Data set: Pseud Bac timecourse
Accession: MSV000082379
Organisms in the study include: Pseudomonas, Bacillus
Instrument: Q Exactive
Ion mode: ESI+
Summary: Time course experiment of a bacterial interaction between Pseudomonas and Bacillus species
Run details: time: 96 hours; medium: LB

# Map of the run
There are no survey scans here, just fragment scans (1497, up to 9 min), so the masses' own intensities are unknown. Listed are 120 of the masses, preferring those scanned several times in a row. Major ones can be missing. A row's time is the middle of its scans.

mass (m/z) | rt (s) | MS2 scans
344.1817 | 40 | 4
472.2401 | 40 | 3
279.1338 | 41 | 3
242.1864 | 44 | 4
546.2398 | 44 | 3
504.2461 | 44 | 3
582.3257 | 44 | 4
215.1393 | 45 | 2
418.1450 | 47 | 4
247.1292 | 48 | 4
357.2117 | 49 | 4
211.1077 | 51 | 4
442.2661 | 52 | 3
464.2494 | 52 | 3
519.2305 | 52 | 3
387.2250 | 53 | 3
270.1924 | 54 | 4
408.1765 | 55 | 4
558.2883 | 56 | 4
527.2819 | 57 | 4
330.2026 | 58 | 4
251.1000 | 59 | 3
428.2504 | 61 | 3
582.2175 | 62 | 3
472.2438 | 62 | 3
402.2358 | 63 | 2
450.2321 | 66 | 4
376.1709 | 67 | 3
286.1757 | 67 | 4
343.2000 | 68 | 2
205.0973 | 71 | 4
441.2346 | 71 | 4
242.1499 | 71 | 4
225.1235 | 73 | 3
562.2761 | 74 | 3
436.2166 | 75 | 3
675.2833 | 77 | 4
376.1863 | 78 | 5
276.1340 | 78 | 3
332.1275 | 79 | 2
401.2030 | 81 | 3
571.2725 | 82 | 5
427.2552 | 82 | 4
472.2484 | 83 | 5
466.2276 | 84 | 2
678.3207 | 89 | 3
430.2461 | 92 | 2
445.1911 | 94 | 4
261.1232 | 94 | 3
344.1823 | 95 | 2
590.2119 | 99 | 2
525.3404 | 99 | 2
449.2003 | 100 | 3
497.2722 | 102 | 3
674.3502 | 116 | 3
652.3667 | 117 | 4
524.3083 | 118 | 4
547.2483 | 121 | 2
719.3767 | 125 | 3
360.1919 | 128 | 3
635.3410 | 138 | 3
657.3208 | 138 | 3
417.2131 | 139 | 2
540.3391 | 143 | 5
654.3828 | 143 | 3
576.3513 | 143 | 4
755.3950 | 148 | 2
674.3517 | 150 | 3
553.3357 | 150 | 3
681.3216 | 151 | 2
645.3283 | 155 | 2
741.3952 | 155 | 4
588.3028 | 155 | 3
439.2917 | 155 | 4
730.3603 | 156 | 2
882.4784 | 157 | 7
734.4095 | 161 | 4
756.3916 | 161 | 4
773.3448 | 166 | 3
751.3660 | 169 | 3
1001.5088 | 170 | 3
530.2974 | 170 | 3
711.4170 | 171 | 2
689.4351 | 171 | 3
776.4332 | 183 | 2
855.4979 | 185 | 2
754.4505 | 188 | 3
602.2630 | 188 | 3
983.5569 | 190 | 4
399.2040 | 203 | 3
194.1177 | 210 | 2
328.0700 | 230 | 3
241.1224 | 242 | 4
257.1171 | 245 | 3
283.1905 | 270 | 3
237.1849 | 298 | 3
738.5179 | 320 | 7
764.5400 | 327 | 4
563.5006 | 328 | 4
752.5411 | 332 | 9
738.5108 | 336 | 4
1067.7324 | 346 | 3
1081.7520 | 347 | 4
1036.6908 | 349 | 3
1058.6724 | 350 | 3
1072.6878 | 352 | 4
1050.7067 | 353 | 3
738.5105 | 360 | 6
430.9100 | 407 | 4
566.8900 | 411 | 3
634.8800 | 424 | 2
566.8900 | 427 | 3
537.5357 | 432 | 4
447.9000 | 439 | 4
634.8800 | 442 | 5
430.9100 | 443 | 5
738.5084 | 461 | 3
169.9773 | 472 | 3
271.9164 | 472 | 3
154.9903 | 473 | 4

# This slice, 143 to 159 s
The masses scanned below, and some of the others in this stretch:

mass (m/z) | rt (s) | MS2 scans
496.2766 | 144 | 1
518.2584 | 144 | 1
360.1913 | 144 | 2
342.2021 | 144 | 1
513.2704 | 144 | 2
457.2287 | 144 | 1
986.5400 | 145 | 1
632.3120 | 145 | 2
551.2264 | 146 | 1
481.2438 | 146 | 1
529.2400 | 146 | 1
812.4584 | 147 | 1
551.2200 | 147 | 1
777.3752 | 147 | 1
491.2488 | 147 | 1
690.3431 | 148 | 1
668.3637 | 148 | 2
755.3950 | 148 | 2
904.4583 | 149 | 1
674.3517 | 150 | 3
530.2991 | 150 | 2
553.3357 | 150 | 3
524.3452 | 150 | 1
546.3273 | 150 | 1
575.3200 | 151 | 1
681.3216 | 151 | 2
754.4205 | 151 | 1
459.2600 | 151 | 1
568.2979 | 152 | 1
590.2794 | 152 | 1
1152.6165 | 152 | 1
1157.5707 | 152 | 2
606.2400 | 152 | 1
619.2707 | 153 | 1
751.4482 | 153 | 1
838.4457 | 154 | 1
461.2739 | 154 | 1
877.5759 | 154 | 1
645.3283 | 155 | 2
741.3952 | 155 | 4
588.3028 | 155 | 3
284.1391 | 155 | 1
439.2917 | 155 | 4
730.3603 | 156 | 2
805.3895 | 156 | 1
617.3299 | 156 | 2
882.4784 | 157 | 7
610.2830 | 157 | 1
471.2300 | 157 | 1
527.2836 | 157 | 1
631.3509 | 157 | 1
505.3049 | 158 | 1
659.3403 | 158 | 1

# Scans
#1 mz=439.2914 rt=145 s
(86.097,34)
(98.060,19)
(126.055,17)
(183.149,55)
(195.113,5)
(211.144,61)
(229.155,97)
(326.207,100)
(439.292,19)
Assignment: Ion C22H39N4O5+, likely [M+H]+ of C22H38N4O5; structure open. Estimated probability 0.98.
Peaks: 86.097 = C5H12N+ | 98.060 = C5H8NO+ | 126.055 = C6H8NO2+ | 183.149 = C10H19N2O+ | 195.113 = C10H15N2O2+ | 211.144 = C11H19N2O2+ | 229.155 = C11H21N2O3+ | 326.207 = C16H28N3O4+ (loss of C6H11NO) | 439.292 = C22H39N4O5+ (precursor)
Possible structures for C22H38N4O5 [M+H]+ (probability): CC(C)CC(N)C(=O)N1CCCC1C(=O)N1CCCC1C(=O)NC(CC(C)C)C(=O)O, p=9% | CCC(C)C(N)C(=O)N1CCCC1C(=O)N1CCCC1C(=O)NC(CC(C)C)C(=O)O (in silico), p=7% | CCC(C)C(NC(=O)C1CCCN1C(=O)C1CCCN1C(=O)C(N)CC(C)C)C(=O)O (in silico), p=4% | CCC(C)C(N)C(=O)N1CCCC1C(=O)N1CCCC1C(=O)NC(C(=O)O)C(C)CC (in silico), p=4% | something else, p=76%

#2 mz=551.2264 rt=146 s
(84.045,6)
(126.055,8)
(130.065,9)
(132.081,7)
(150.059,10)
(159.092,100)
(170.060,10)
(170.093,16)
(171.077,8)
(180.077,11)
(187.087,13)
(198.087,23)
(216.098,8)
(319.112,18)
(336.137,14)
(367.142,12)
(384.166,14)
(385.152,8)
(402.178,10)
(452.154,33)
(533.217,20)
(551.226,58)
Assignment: Ion C24H35N6O7S+, likely [M+H]+ of C24H34N6O7S; structure open. Estimated probability 0.96.
Peaks: 84.045 = C4H6NO+ | 126.055 = C6H8NO2+ | 130.065 = C9H8N+ | 132.081 = C9H10N+ | 150.059 = C5H12NO2S+ | 159.092 = C10H11N2+ | 170.093 = C7H12N3O2+ | 171.077 = C7H11N2O3+ | 180.077 = C8H10N3O2+ | 187.087 = C11H11N2O+ | 198.087 = C8H12N3O3+ | 216.098 = C8H14N3O4+ | 319.112 = C16H19N2O3S+ | 336.137 = C16H22N3O3S+ | 384.166 = C19H22N5O4+ (loss of C5H13NO3S) | 402.178 = C19H24N5O5+ (loss of C5H11NO2S) | 533.217 = C24H33N6O6S+ (loss of H2O) | 551.226 = C24H35N6O7S+ (precursor)
Possible structures for C24H34N6O7S [M+H]+ (probability): CSCCC(NC(=O)C(Cc1c[nH]c2ccccc12)NC(=O)C(CO)NC(=O)C(N)CCC(N)=O)C(=O)O (in silico), p=21% | something else, p=79%

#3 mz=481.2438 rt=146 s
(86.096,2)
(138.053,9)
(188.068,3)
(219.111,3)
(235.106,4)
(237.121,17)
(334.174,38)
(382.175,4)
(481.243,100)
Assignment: Ion C24H34N4NaO5+, likely [M+Na]+ of C24H34N4O5; structure open. Estimated probability 0.99.
Peaks: 86.096 = C5H12N+ | 138.053 = C5H9NNaO2+ | 188.068 = C9H11NNaO2+ | 219.111 = C10H16N2NaO2+ | 237.121 = C10H18N2NaO3+ | 334.174 = C15H25N3NaO4+ (loss of C9H9NO) | 481.243 = C24H34N4NaO5+ (precursor)
Possible structures for C24H34N4O5 [M+Na]+ (probability): CC(C)C(N)C(=O)N1CCCC1C(=O)N1CCCC1C(=O)NC(Cc1ccccc1)C(=O)O (in silico), p=22% | something else, p=78%

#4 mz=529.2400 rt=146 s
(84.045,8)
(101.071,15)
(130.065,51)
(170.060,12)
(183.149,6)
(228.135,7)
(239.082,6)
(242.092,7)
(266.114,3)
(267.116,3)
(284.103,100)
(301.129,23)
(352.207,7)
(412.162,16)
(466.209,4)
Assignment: Ion C25H33N6O7+, likely [M+H]+ of C25H32N6O7; structure open. Estimated probability 0.94.
Peaks: 84.045 = C4H6NO+ | 101.071 = C4H9N2O+ | 130.065 = C9H8N+ | 170.060 = C11H8NO+ | 183.149 = C10H19N2O+ | 228.135 = C10H18N3O3+ | 239.082 = C14H11N2O2+ | 242.092 = C13H12N3O2+ | 284.103 = C15H14N3O3+ | 412.162 = C20H22N5O5+ (loss of C5H11NO2)

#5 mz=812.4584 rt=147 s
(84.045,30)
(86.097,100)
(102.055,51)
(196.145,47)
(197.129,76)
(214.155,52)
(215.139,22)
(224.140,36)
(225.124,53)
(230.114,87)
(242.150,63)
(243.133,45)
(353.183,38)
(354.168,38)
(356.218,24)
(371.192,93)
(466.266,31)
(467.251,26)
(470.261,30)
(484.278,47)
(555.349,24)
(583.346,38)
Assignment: By mass alone: 102.055 C4H8NO2+, 86.097 C5H12N+, 84.045 C4H6NO+. Often a marker: 86.097 (leucine or isoleucine immonium), 84.045 (glutamate or glutamine fragment); isomers are possible.

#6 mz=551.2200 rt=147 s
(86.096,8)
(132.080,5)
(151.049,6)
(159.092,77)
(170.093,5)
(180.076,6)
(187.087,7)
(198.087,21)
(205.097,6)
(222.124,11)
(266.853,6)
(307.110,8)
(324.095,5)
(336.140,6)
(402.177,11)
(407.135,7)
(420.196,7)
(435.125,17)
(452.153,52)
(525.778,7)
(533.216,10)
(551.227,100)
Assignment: Comes out with scan 4, and together they fit one molecule, C25H32N6O7, as [M+H]+ there and [M+Na]+ here. From this scan alone: Candidate ion formulas, none certain: C21H35N4O13+, score 0.12. By mass alone: 170.093 C7H12N3O2+, 159.092 C10H11N2+, 132.080 C9H10N+, 86.096 C5H12N+. Often a marker: 159.092 (tryptophan immonium); isomers are possible.

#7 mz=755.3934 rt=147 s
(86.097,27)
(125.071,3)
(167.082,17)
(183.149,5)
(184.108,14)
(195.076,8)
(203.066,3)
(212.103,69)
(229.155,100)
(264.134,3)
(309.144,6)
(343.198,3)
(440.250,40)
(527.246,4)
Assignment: Ion C33H55N8O12+, likely [M+H]+ of C33H54N8O12; structure open. Estimated probability 0.95.
Peaks: 86.097 = C5H12N+ | 167.082 = C8H11N2O2+ | 183.149 = C10H19N2O+ | 184.108 = C8H14N3O2+ | 195.076 = C9H11N2O3+ | 212.103 = C9H14N3O3+ | 229.155 = C11H21N2O3+ | 309.144 = C15H21N2O5+ | 527.246 = C22H35N6O9+

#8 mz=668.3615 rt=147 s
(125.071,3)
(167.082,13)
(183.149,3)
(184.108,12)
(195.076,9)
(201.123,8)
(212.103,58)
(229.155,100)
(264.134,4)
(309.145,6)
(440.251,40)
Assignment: Ion C30H50N7O10+, likely [M+H]+ of C30H49N7O10; structure open. Estimated probability 0.98. Likely class: Peptidomimetics.
Peaks: 167.082 = C8H11N2O2+ | 184.108 = C8H14N3O2+ | 195.076 = C9H11N2O3+ | 201.123 = C9H17N2O3+ | 212.103 = C9H14N3O3+ | 229.155 = C11H21N2O3+

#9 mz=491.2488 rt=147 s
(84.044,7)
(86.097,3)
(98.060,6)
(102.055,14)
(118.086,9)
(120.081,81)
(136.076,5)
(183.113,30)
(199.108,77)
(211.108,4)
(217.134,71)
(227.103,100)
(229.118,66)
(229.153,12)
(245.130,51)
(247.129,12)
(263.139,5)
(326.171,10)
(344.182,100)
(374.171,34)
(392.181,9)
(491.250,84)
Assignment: Ion C24H35N4O7+, likely [M+H]+ of C24H34N4O7; structure open. Estimated probability 1.00. Likely class: Polypeptides.
Peaks: 84.044 = C4H6NO+ | 98.060 = C5H8NO+ | 102.055 = C4H8NO2+ | 118.086 = C5H12NO2+ | 120.081 = C8H10N+ | 136.076 = C8H10NO+ | 183.113 = C9H15N2O2+ | 199.108 = C9H15N2O3+ | 217.134 = C13H17N2O+ | 227.103 = C10H15N2O4+ | 229.118 = C10H17N2O4+ | 247.129 = C10H19N2O5+ | 263.139 = C14H19N2O3+ | 326.171 = C15H24N3O5+ (loss of C9H11NO2) | 344.182 = C15H26N3O6+ (loss of C9H9NO) | 374.171 = C19H24N3O5+ (loss of C5H11NO2) | 392.181 = C19H26N3O6+ (loss of C5H9NO) | 491.250 = C24H35N4O7+ (precursor)
Possible structures for C24H34N4O7 [M+H]+ (probability): CC(C)C(NC(=O)C(CCC(=O)O)NC(=O)C1CCCN1C(=O)C(N)Cc1ccccc1)C(=O)O (in silico), p=23% | something else, p=77%

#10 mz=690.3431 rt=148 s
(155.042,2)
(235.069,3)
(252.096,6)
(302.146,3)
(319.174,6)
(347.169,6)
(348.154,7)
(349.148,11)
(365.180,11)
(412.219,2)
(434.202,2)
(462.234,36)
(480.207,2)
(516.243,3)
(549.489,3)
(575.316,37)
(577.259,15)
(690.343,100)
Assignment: Elutes with scan 8, and together they fit one molecule, C30H49N7O10, as [M+H]+ there and [M+Na]+ here. That would make the ion C30H49N7NaO10+.
Peaks: 155.042 = C4H8N2NaO3+ | 235.069 = C9H12N2NaO4+ | 252.096 = C9H15N3NaO4+ | 575.316 = C26H44N6NaO7+ (loss of C4H5NO3) | 577.259 = C24H38N6NaO9+ (loss of C6H11NO) | 690.343 = C30H49N7NaO10+ (precursor)

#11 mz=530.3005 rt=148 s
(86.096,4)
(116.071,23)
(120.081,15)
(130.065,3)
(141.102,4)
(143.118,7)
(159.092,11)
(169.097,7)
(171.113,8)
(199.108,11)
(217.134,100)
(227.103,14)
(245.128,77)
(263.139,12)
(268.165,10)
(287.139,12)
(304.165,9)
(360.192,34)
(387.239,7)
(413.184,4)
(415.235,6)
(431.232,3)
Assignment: By mass alone: 171.113 C8H15N2O2+, 159.092 C10H11N2+, 120.081 C8H10N+, 116.071 C5H10NO2+. Often a marker: 120.081 (phenylalanine immonium); isomers are possible.

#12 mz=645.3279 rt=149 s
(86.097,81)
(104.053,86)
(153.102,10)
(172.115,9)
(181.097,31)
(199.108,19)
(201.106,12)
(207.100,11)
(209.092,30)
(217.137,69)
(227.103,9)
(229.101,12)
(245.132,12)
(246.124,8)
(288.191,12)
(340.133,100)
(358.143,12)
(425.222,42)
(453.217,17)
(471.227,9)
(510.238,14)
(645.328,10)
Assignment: Ion C28H49N6O9S+, likely [M+H]+ of C28H48N6O9S; structure open. Estimated probability 0.94.
Peaks: 86.097 = C5H12N+ | 104.053 = C4H10NS+ | 153.102 = C8H13N2O+ | 172.115 = C9H18NS+ | 181.097 = C9H13N2O2+ | 199.108 = C9H15N2O3+ | 201.106 = C9H17N2OS+ | 207.100 = C10H13N3O2+• | 209.092 = C10H13N2O3+ | 217.137 = C10H21N2OS+ | 227.103 = C10H15N2O4+ | 246.124 = C13H16N3O2+ | 288.191 = C13H26N3O4+ | 358.143 = C15H24N3O5S+ | 471.227 = C21H35N4O6S+ (loss of C7H14N2O3) | 510.238 = C23H36N5O6S+ (loss of C5H13NO3) | 645.328 = C28H49N6O9S+ (precursor)

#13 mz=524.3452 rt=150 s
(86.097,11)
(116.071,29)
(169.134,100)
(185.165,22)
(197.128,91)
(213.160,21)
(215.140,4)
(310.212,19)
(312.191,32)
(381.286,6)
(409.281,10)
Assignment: Tentatively CC(C)CC(NC(=O)C(N)C(C)C)C(=O)N1CCCC1C(=O)NC(C(=O)N1CCCC1C(=O)O)C(C)C or a related isomer (C26H45N5O6, [M+H]+). Estimated probability 0.59.
Peaks: 86.097 = C5H12N+ | 116.071 = C5H10NO2+ | 169.134 = C9H17N2O+ | 185.165 = C10H21N2O+ | 197.128 = C10H17N2O2+ | 213.160 = C11H21N2O2+ | 310.212 = C16H28N3O3+ | 312.191 = C15H26N3O4+ | 381.286 = C20H37N4O3+ (loss of C6H9NO3) | 409.281 = C21H37N4O4+ (loss of C5H9NO2)

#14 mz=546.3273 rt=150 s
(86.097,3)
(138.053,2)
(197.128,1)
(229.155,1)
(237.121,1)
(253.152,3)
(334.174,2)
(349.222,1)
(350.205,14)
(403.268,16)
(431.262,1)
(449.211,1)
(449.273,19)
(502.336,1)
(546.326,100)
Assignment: Elutes with scan 13, and together they fit one molecule, C26H45N5O6, as [M+H]+ there and [M+Na]+ here. That would make the ion C26H45N5NaO6+.
Peaks: 86.097 = C5H12N+ | 138.053 = C5H9NNaO2+ | 197.128 = C10H17N2O2+ | 229.155 = C11H21N2O3+ | 237.121 = C10H18N2NaO3+ | 334.174 = C15H25N3NaO4+ | 349.222 = C16H30N4NaO3+ (loss of C10H15NO3) | 350.205 = C16H29N3NaO4+ (loss of C10H16N2O2) | 403.268 = C20H36N4NaO3+ (loss of C6H9NO3) | 431.262 = C21H36N4NaO4+ (loss of C5H9NO2) | 449.273 = C21H38N4NaO5+ (loss of C5H7NO) | 502.336 = C25H45N5NaO4+ (loss of CO2) | 546.326 = C26H45N5NaO6+ (precursor)
Possible structures for C26H45N5O6 [M+Na]+ (probability): CCC(C)C(N)C(=O)NC(C(=O)N1CCCC1C(=O)NC(C(=O)N1CCCC1C(=O)O)C(C)C)C(C)C (in silico), p=13% | CC(C)CC(NC(=O)C(N)C(C)C)C(=O)N1CCCC1C(=O)NC(C(=O)N1CCCC1C(=O)O)C(C)C, p=9% | CC(C)CC(N)C(=O)NC(C(=O)N1CCCC1C(=O)NC(C(=O)N1CCCC1C(=O)O)C(C)C)C(C)C (in silico), p=5% | something else, p=73%

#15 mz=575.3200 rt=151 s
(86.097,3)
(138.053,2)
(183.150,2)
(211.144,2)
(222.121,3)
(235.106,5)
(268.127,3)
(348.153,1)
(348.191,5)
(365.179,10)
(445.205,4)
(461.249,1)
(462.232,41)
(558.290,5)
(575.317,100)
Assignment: Ion C26H44N6NaO7+, likely [M+Na]+ of C26H44N6O7; structure open. Estimated probability 0.97.
Peaks: 86.097 = C5H12N+ | 138.053 = C5H9NNaO2+ | 183.150 = C10H19N2O+ | 211.144 = C11H19N2O2+ | 222.121 = C9H17N3NaO2+ | 235.106 = C10H16N2NaO3+ | 268.127 = C10H19N3NaO4+ | 348.191 = C18H26N3O4+ | 445.205 = C20H30N4NaO6+ (loss of C6H14N2O) | 462.232 = C20H33N5NaO6+ (loss of C6H11NO) | 558.290 = C26H41N5NaO7+ (loss of NH3) | 575.317 = C26H44N6NaO7+ (precursor)
Possible structures for C26H44N6O7 [M+Na]+ (probability): CCC(C)C(NC(=O)C(N)CC(N)=O)C(=O)N1CCCC1C(=O)N1CCCC1C(=O)NC(CC(C)C)C(=O)O, p=43% | CCC(C)C(NC(=O)C1CCCN1C(=O)C1CCCN1C(=O)C(NC(=O)C(N)CC(N)=O)C(C)CC)C(=O)O (in silico), p=3% | something else, p=54%

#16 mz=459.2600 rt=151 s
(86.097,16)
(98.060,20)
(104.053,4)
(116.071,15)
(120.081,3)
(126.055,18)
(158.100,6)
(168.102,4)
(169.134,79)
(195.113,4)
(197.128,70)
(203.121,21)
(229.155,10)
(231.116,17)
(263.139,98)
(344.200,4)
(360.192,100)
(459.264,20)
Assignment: Ion C24H35N4O5+, likely [M+H]+ of C24H34N4O5; structure open. Estimated probability 0.96.
Peaks: 86.097 = C5H12N+ | 98.060 = C5H8NO+ | 116.071 = C5H10NO2+ | 126.055 = C6H8NO2+ | 169.134 = C9H17N2O+ | 197.128 = C10H17N2O2+ | 229.155 = C11H21N2O3+ | 231.116 = C18H15+ | 263.139 = C14H19N2O3+ (loss of C10H16N2O2) | 360.192 = C19H26N3O4+ (loss of C5H9NO) | 459.264 = C24H35N4O5+ (precursor)
Possible structures for C24H34N4O5 [M+H]+ (probability): CC(C)C(N)C(=O)N1CCCC1C(=O)N1CCCC1C(=O)NC(Cc1ccccc1)C(=O)O (in silico), p=23% | something else, p=77%

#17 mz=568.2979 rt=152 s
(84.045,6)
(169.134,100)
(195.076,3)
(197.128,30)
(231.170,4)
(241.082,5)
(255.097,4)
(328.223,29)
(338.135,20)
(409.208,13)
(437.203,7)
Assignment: Ion C26H42N5O9+, likely [M+H]+ of C26H41N5O9; structure open. Estimated probability 0.98. Likely class: Polypeptides.
Peaks: 84.045 = C4H6NO+ | 169.134 = C9H17N2O+ | 197.128 = C10H17N2O2+ | 231.170 = C11H23N2O3+ | 241.082 = C10H13N2O5+ | 328.223 = C16H30N3O4+ | 338.135 = C15H20N3O6+ | 409.208 = C19H29N4O6+ (loss of C7H13NO3) | 437.203 = C20H29N4O7+ (loss of C6H13NO2)
Possible structures for C26H41N5O9 [M+H]+ (probability): CC(C)CC(NC(=O)C(NC(=O)C1CCCN1C(=O)C(CCC(=O)O)NC(=O)C1CCC(=O)N1)C(C)C)C(=O)O (in silico), p=8% | CCC(C)C(NC(=O)C(NC(=O)C1CCCN1C(=O)C(CCC(=O)O)NC(=O)C1CCC(=O)N1)C(C)C)C(=O)O (in silico), p=3% | something else, p=89%

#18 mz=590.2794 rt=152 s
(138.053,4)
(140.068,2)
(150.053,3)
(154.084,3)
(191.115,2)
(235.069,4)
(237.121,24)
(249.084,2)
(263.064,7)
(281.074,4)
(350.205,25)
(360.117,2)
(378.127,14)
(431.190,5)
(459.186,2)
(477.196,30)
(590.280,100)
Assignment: Elutes with scan 17, and together they fit one molecule, C26H41N5O9, as [M+H]+ there and [M+Na]+ here. The ion is then C26H41N5NaO9+.
Peaks: 138.053 = C5H9NNaO2+ | 140.068 = C5H11NNaO2+ | 150.053 = C6H9NNaO2+ | 154.084 = C6H13NNaO2+ | 191.115 = C9H16N2NaO+ | 235.069 = C9H12N2NaO4+ | 237.121 = C10H18N2NaO3+ | 249.084 = C10H14N2NaO4+ | 263.064 = C10H12N2NaO5+ | 281.074 = C10H14N2NaO6+ | 350.205 = C16H29N3NaO4+ | 360.117 = C15H19N3NaO6+ | 431.190 = C19H28N4NaO6+ (loss of C7H13NO3) | 459.186 = C20H28N4NaO7+ (loss of C6H13NO2) | 477.196 = C20H30N4NaO8+ (loss of C6H11NO) | 590.280 = C26H41N5NaO9+ (precursor)

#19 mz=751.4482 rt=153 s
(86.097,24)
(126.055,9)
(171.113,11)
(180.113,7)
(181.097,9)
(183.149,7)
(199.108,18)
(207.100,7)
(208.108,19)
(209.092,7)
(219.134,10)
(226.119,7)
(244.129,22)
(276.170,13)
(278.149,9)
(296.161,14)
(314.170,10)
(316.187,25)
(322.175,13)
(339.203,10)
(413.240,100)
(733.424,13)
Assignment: By mass alone: 171.113 C8H15N2O2+, 126.055 C6H8NO2+, 86.097 C5H12N+. Often a marker: 86.097 (leucine or isoleucine immonium); isomers are possible.

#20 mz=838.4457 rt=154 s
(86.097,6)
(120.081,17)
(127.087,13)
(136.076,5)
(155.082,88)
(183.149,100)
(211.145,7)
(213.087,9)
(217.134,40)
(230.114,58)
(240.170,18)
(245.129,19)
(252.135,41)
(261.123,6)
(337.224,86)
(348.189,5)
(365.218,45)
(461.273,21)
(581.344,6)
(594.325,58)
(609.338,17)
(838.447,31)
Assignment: Ion C41H60N9O10+, likely [M+H]+ of C41H59N9O10; structure open. Estimated probability 0.95. Likely class: Peptidomimetics.
Peaks: 86.097 = C5H12N+ | 120.081 = C8H10N+ | 127.087 = C6H11N2O+ | 136.076 = C8H10NO+ | 155.082 = C7H11N2O2+ | 183.149 = C10H19N2O+ | 211.145 = C11H19N2O2+ | 213.087 = C9H13N2O4+ | 217.134 = C13H17N2O+ | 230.114 = C9H16N3O4+ | 240.170 = C12H22N3O2+ | 245.129 = C14H17N2O2+ | 252.135 = C12H18N3O3+ | 261.123 = C14H17N2O3+ | 838.447 = C41H60N9O10+ (precursor)
Possible structures for C41H59N9O10 [M+H]+ (probability): CCC(C)C(NC(=O)C1CCCN1C(=O)CNC(=O)C1CCCN1C(=O)C(Cc1ccccc1)NC(=O)C1CCCN1)C(=O)N1CCCC1C(=O)NC(CC(N)=O)C(=O)O, p=45% | CC(C)CC(NC(=O)C1CCCN1C(=O)CNC(=O)C1CCCN1C(=O)C(Cc1ccccc1)NC(=O)C1CCCN1)C(=O)N1CCCC1C(=O)NC(CC(N)=O)C(=O)O (in silico), p=4% | something else, p=51%

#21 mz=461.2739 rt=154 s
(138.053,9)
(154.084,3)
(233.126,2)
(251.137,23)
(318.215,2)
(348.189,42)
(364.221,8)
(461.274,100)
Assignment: Comes out with scan 1, and the two masses fit one molecule, C22H38N4O5, as [M+H]+ there and [M+Na]+ here. So this ion is probably C22H38N4NaO5+.
Peaks: 138.053 = C5H9NNaO2+ | 154.084 = C6H13NNaO2+ | 233.126 = C11H18N2NaO2+ | 251.137 = C11H20N2NaO3+ | 348.189 = C16H27N3NaO4+ (loss of C6H11NO) | 364.221 = C17H31N3NaO4+ (loss of C5H7NO) | 461.274 = C22H38N4NaO5+ (precursor)
Possible structures for C22H38N4O5 [M+Na]+ (probability): CC(C)CC(N)C(=O)N1CCCC1C(=O)NC(CC(C)C)C(=O)N1CCCC1C(=O)O (in silico), p=7% | CCC(C)C(NC(=O)C1CCCN1C(=O)C(N)CC(C)C)C(=O)N1CCCC1C(=O)O (in silico), p=5% | CCC(C)C(N)C(=O)N1CCCC1C(=O)NC(CC(C)C)C(=O)N1CCCC1C(=O)O (in silico), p=3% | something else, p=85%

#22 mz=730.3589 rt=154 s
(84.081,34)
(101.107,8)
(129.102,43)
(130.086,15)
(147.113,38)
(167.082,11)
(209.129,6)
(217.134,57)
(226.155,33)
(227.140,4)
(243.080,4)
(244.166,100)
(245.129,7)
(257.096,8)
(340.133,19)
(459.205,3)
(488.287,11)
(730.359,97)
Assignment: Ion C35H52N7O8S+, likely [M+H]+ of C35H51N7O8S; structure open. Estimated probability 0.96. Likely class: Carboxylic acids and derivatives.
Peaks: 84.081 = C5H10N+ | 101.107 = C5H13N2+ | 129.102 = C6H13N2O+ | 130.086 = C6H12NO2+ | 147.113 = C6H15N2O2+ | 167.082 = C8H11N2O2+ | 209.129 = C11H17N2O2+ | 217.134 = C13H17N2O+ | 226.155 = C11H20N3O2+ | 244.166 = C11H22N3O3+ | 245.129 = C14H17N2O2+ | 730.359 = C35H52N7O8S+ (precursor)

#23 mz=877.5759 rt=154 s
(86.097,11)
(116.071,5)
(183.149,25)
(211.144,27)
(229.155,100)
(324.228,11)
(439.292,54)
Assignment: Comes out with scan 1, and together they fit one molecule, C22H38N4O5, as [M+H]+ there and [2M+H]+ here. So this ion is probably C44H77N8O10+.
Peaks: 86.097 = C5H12N+ | 116.071 = C5H10NO2+ | 183.149 = C10H19N2O+ | 211.144 = C11H19N2O2+ | 229.155 = C11H21N2O3+ | 324.228 = C17H30N3O3+

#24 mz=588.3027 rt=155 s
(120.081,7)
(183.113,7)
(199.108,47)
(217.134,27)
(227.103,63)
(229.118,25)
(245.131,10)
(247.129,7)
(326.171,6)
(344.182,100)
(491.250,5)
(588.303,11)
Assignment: Ion C29H42N5O8+, likely [M+H]+ of C29H41N5O8; structure open. Estimated probability 0.98.
Peaks: 120.081 = C8H10N+ | 183.113 = C9H15N2O2+ | 199.108 = C9H15N2O3+ | 217.134 = C13H17N2O+ | 227.103 = C10H15N2O4+ | 229.118 = C10H17N2O4+ | 247.129 = C10H19N2O5+ | 326.171 = C15H24N3O5+ | 344.182 = C15H26N3O6+ | 491.250 = C24H35N4O7+ (loss of C5H7NO) | 588.303 = C29H42N5O8+ (precursor)
Possible structures for C29H41N5O8 [M+H]+ (probability): CC(C)C(NC(=O)C(CCC(=O)O)NC(=O)C1CCCN1C(=O)C(Cc1ccccc1)NC(=O)C1CCCN1)C(=O)O (in silico), p=18% | CC(C)C(NC(=O)C(CCC(=O)O)NC(=O)C1CCCN1C(=O)C1CCCN1C(=O)C(N)Cc1ccccc1)C(=O)O (in silico), p=3% | something else, p=79%

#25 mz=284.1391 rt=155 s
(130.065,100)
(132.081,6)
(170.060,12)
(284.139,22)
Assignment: cyclo(L-Trp-L-Pro), C16H17N3O2, [M+H]+, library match (level 2). SMILES O=C1NC(Cc2c[nH]c3ccccc23)C(=O)N2CCCC12.
Peaks: 130.065 = C9H8N+ indolylmethyl (quinolinium) | 132.081 = C9H10N+ (loss of C7H8N2O2) | 170.060 = C11H8NO+ (loss of C5H10N2O) | 284.139 = C16H18N3O2+ (precursor)

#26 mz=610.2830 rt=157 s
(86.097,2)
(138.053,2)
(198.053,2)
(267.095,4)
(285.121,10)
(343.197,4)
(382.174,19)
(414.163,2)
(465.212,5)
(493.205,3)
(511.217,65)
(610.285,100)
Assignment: Elutes with scan 24, and the two masses fit one molecule, C29H41N5O8, as [M+H]+ there and [M+Na]+ here. So this ion is probably C29H41N5NaO8+.
Peaks: 267.095 = C10H16N2NaO5+ | 285.121 = C14H18N2NaO3+ | 343.197 = C15H27N4O5+ | 382.174 = C19H25N3NaO4+ | 493.205 = C24H30N4NaO6+ (loss of C5H11NO2) | 511.217 = C24H32N4NaO7+ (loss of C5H9NO) | 610.285 = C29H41N5NaO8+ (precursor)
Possible structures for C29H41N5O8 [M+Na]+ (probability): CC(C)C(NC(=O)C(CCC(=O)O)NC(=O)C1CCCN1C(=O)C(Cc1ccccc1)NC(=O)C1CCCN1)C(=O)O (in silico), p=16% | something else, p=84%

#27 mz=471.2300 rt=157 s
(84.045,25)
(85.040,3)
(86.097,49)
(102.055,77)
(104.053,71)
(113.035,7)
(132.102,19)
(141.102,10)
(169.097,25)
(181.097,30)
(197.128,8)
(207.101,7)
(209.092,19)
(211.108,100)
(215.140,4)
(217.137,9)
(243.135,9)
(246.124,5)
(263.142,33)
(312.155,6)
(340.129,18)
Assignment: Candidate ion formulas, none certain: C26H35N2O4S+, score 0.20. By mass alone: 169.097 C8H13N2O2+, 141.102 C7H13N2O+, 132.102 C6H14NO2+, 113.035 C4H5N2O2+, 102.055 C4H8NO2+, 86.097 C5H12N+, 84.045 C4H6NO+. Often a marker: 86.097 (leucine or isoleucine immonium), 84.045 (glutamate or glutamine fragment); isomers are possible.

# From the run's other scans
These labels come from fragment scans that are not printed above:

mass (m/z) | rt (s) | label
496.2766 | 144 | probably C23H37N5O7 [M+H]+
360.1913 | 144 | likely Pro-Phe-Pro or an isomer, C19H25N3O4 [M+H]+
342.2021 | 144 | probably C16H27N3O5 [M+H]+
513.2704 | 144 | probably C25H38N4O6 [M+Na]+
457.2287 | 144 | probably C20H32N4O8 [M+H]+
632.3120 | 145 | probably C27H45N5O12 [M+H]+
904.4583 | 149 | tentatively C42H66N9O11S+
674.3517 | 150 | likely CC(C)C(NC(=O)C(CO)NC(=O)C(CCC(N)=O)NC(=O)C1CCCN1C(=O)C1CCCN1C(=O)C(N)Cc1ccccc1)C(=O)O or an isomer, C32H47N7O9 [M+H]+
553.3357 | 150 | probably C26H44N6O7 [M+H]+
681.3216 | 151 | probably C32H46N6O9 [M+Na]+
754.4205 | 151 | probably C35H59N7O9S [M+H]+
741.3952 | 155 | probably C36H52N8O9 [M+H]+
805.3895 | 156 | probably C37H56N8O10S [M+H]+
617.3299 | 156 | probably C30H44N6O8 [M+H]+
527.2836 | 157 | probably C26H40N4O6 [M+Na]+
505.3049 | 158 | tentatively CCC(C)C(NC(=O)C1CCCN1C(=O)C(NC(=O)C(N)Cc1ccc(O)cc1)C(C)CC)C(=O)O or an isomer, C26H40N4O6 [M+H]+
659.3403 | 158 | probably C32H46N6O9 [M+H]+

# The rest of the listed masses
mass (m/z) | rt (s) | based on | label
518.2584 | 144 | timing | probably [M+Na]+ of the molecule that gives 496.2766 (C23H37N5O7)
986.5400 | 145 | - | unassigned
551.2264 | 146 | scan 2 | probably C24H34N6O7S [M+H]+
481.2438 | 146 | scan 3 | probably C24H34N4O5 [M+Na]+
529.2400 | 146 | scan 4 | probably C25H32N6O7 [M+H]+
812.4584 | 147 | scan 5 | unassigned
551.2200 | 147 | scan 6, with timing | probably [M+Na]+ of the molecule that gives 529.2400 (C25H32N6O7)
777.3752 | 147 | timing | probably [M+Na]+ of the molecule that gives 755.3950 (C33H54N8O12)
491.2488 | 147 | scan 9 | probably C24H34N4O7 [M+H]+
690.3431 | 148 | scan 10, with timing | probably [M+Na]+ of the molecule that gives 668.3637 (C30H49N7O10)
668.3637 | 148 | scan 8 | probably C30H49N7O10 [M+H]+
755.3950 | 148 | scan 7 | probably C33H54N8O12 [M+H]+
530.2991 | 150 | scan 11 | unassigned
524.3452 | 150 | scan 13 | tentatively CC(C)CC(NC(=O)C(N)C(C)C)C(=O)N1CCCC1C(=O)NC(C(=O)N1CCCC1C(=O)O)C(C)C or an isomer, C26H45N5O6 [M+H]+
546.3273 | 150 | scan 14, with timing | probably [M+Na]+ of the molecule that gives 524.3452 (C26H45N5O6)
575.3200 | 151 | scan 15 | probably C26H44N6O7 [M+Na]+
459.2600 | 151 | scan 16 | probably C24H34N4O5 [M+H]+
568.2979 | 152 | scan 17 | probably C26H41N5O9 [M+H]+
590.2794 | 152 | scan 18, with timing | probably [M+Na]+ of the molecule that gives 568.2979 (C26H41N5O9)
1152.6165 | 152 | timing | probably [2M+NH4]+ of the molecule that gives 568.2979 (C26H41N5O9)
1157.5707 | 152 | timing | probably [2M+Na]+ of the molecule that gives 568.2979 (C26H41N5O9)
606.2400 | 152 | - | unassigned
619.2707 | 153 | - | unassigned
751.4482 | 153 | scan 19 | unassigned
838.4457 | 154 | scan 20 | probably C41H59N9O10 [M+H]+
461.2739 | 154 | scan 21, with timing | probably [M+Na]+ of the molecule that gives 439.2917 (C22H38N4O5)
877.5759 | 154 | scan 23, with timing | probably [2M+H]+ of the molecule that gives 439.2917 (C22H38N4O5)
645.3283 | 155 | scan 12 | probably C28H48N6O9S [M+H]+
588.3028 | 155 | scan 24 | probably C29H41N5O8 [M+H]+
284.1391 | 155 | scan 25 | putatively cyclo(L-Trp-L-Pro), C16H17N3O2 [M+H]+
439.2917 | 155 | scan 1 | probably C22H38N4O5 [M+H]+
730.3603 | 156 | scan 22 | probably C35H51N7O8S [M+H]+
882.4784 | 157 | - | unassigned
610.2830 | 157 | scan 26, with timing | probably [M+Na]+ of the molecule that gives 588.3028 (C29H41N5O8)
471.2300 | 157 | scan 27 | unassigned
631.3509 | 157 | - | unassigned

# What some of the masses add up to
- At 144 s, 2 masses probably come from one molecule, C23H37N5O7: 496.2766 [M+H]+ and 518.2584 [M+Na]+.
- At 146 s, 2 masses probably come from one molecule, C25H32N6O7: 529.2400 [M+H]+ and 551.2200 [M+Na]+.
- At 148 s, 2 masses probably come from one molecule, C30H49N7O10: 668.3637 [M+H]+ and 690.3431 [M+Na]+.
- At 148 s, 2 masses probably come from one molecule, C33H54N8O12: 755.3950 [M+H]+ and 777.3752 [M+Na]+.
- At 150 s, 2 masses probably come from one molecule, tentatively CC(C)CC(NC(=O)C(N)C(C)C)C(=O)N1CCCC1C(=O)NC(C(=O)N1CCCC1C(=O)O)C(C)C or an isomer (C26H45N5O6): 524.3452 [M+H]+ and 546.3273 [M+Na]+.
- At 152 s, 4 masses probably come from one molecule, C26H41N5O9: 568.2979 [M+H]+, 590.2794 [M+Na]+, 1157.5707 [2M+Na]+ and 1152.6165 [2M+NH4]+.
- At 155 s, 2 masses probably come from one molecule, C29H41N5O8: 588.3028 [M+H]+ and 610.2830 [M+Na]+.
- At 155 s, 3 masses probably come from one molecule, C22H38N4O5: 439.2917 [M+H]+, 461.2739 [M+Na]+ and 877.5759 [2M+H]+.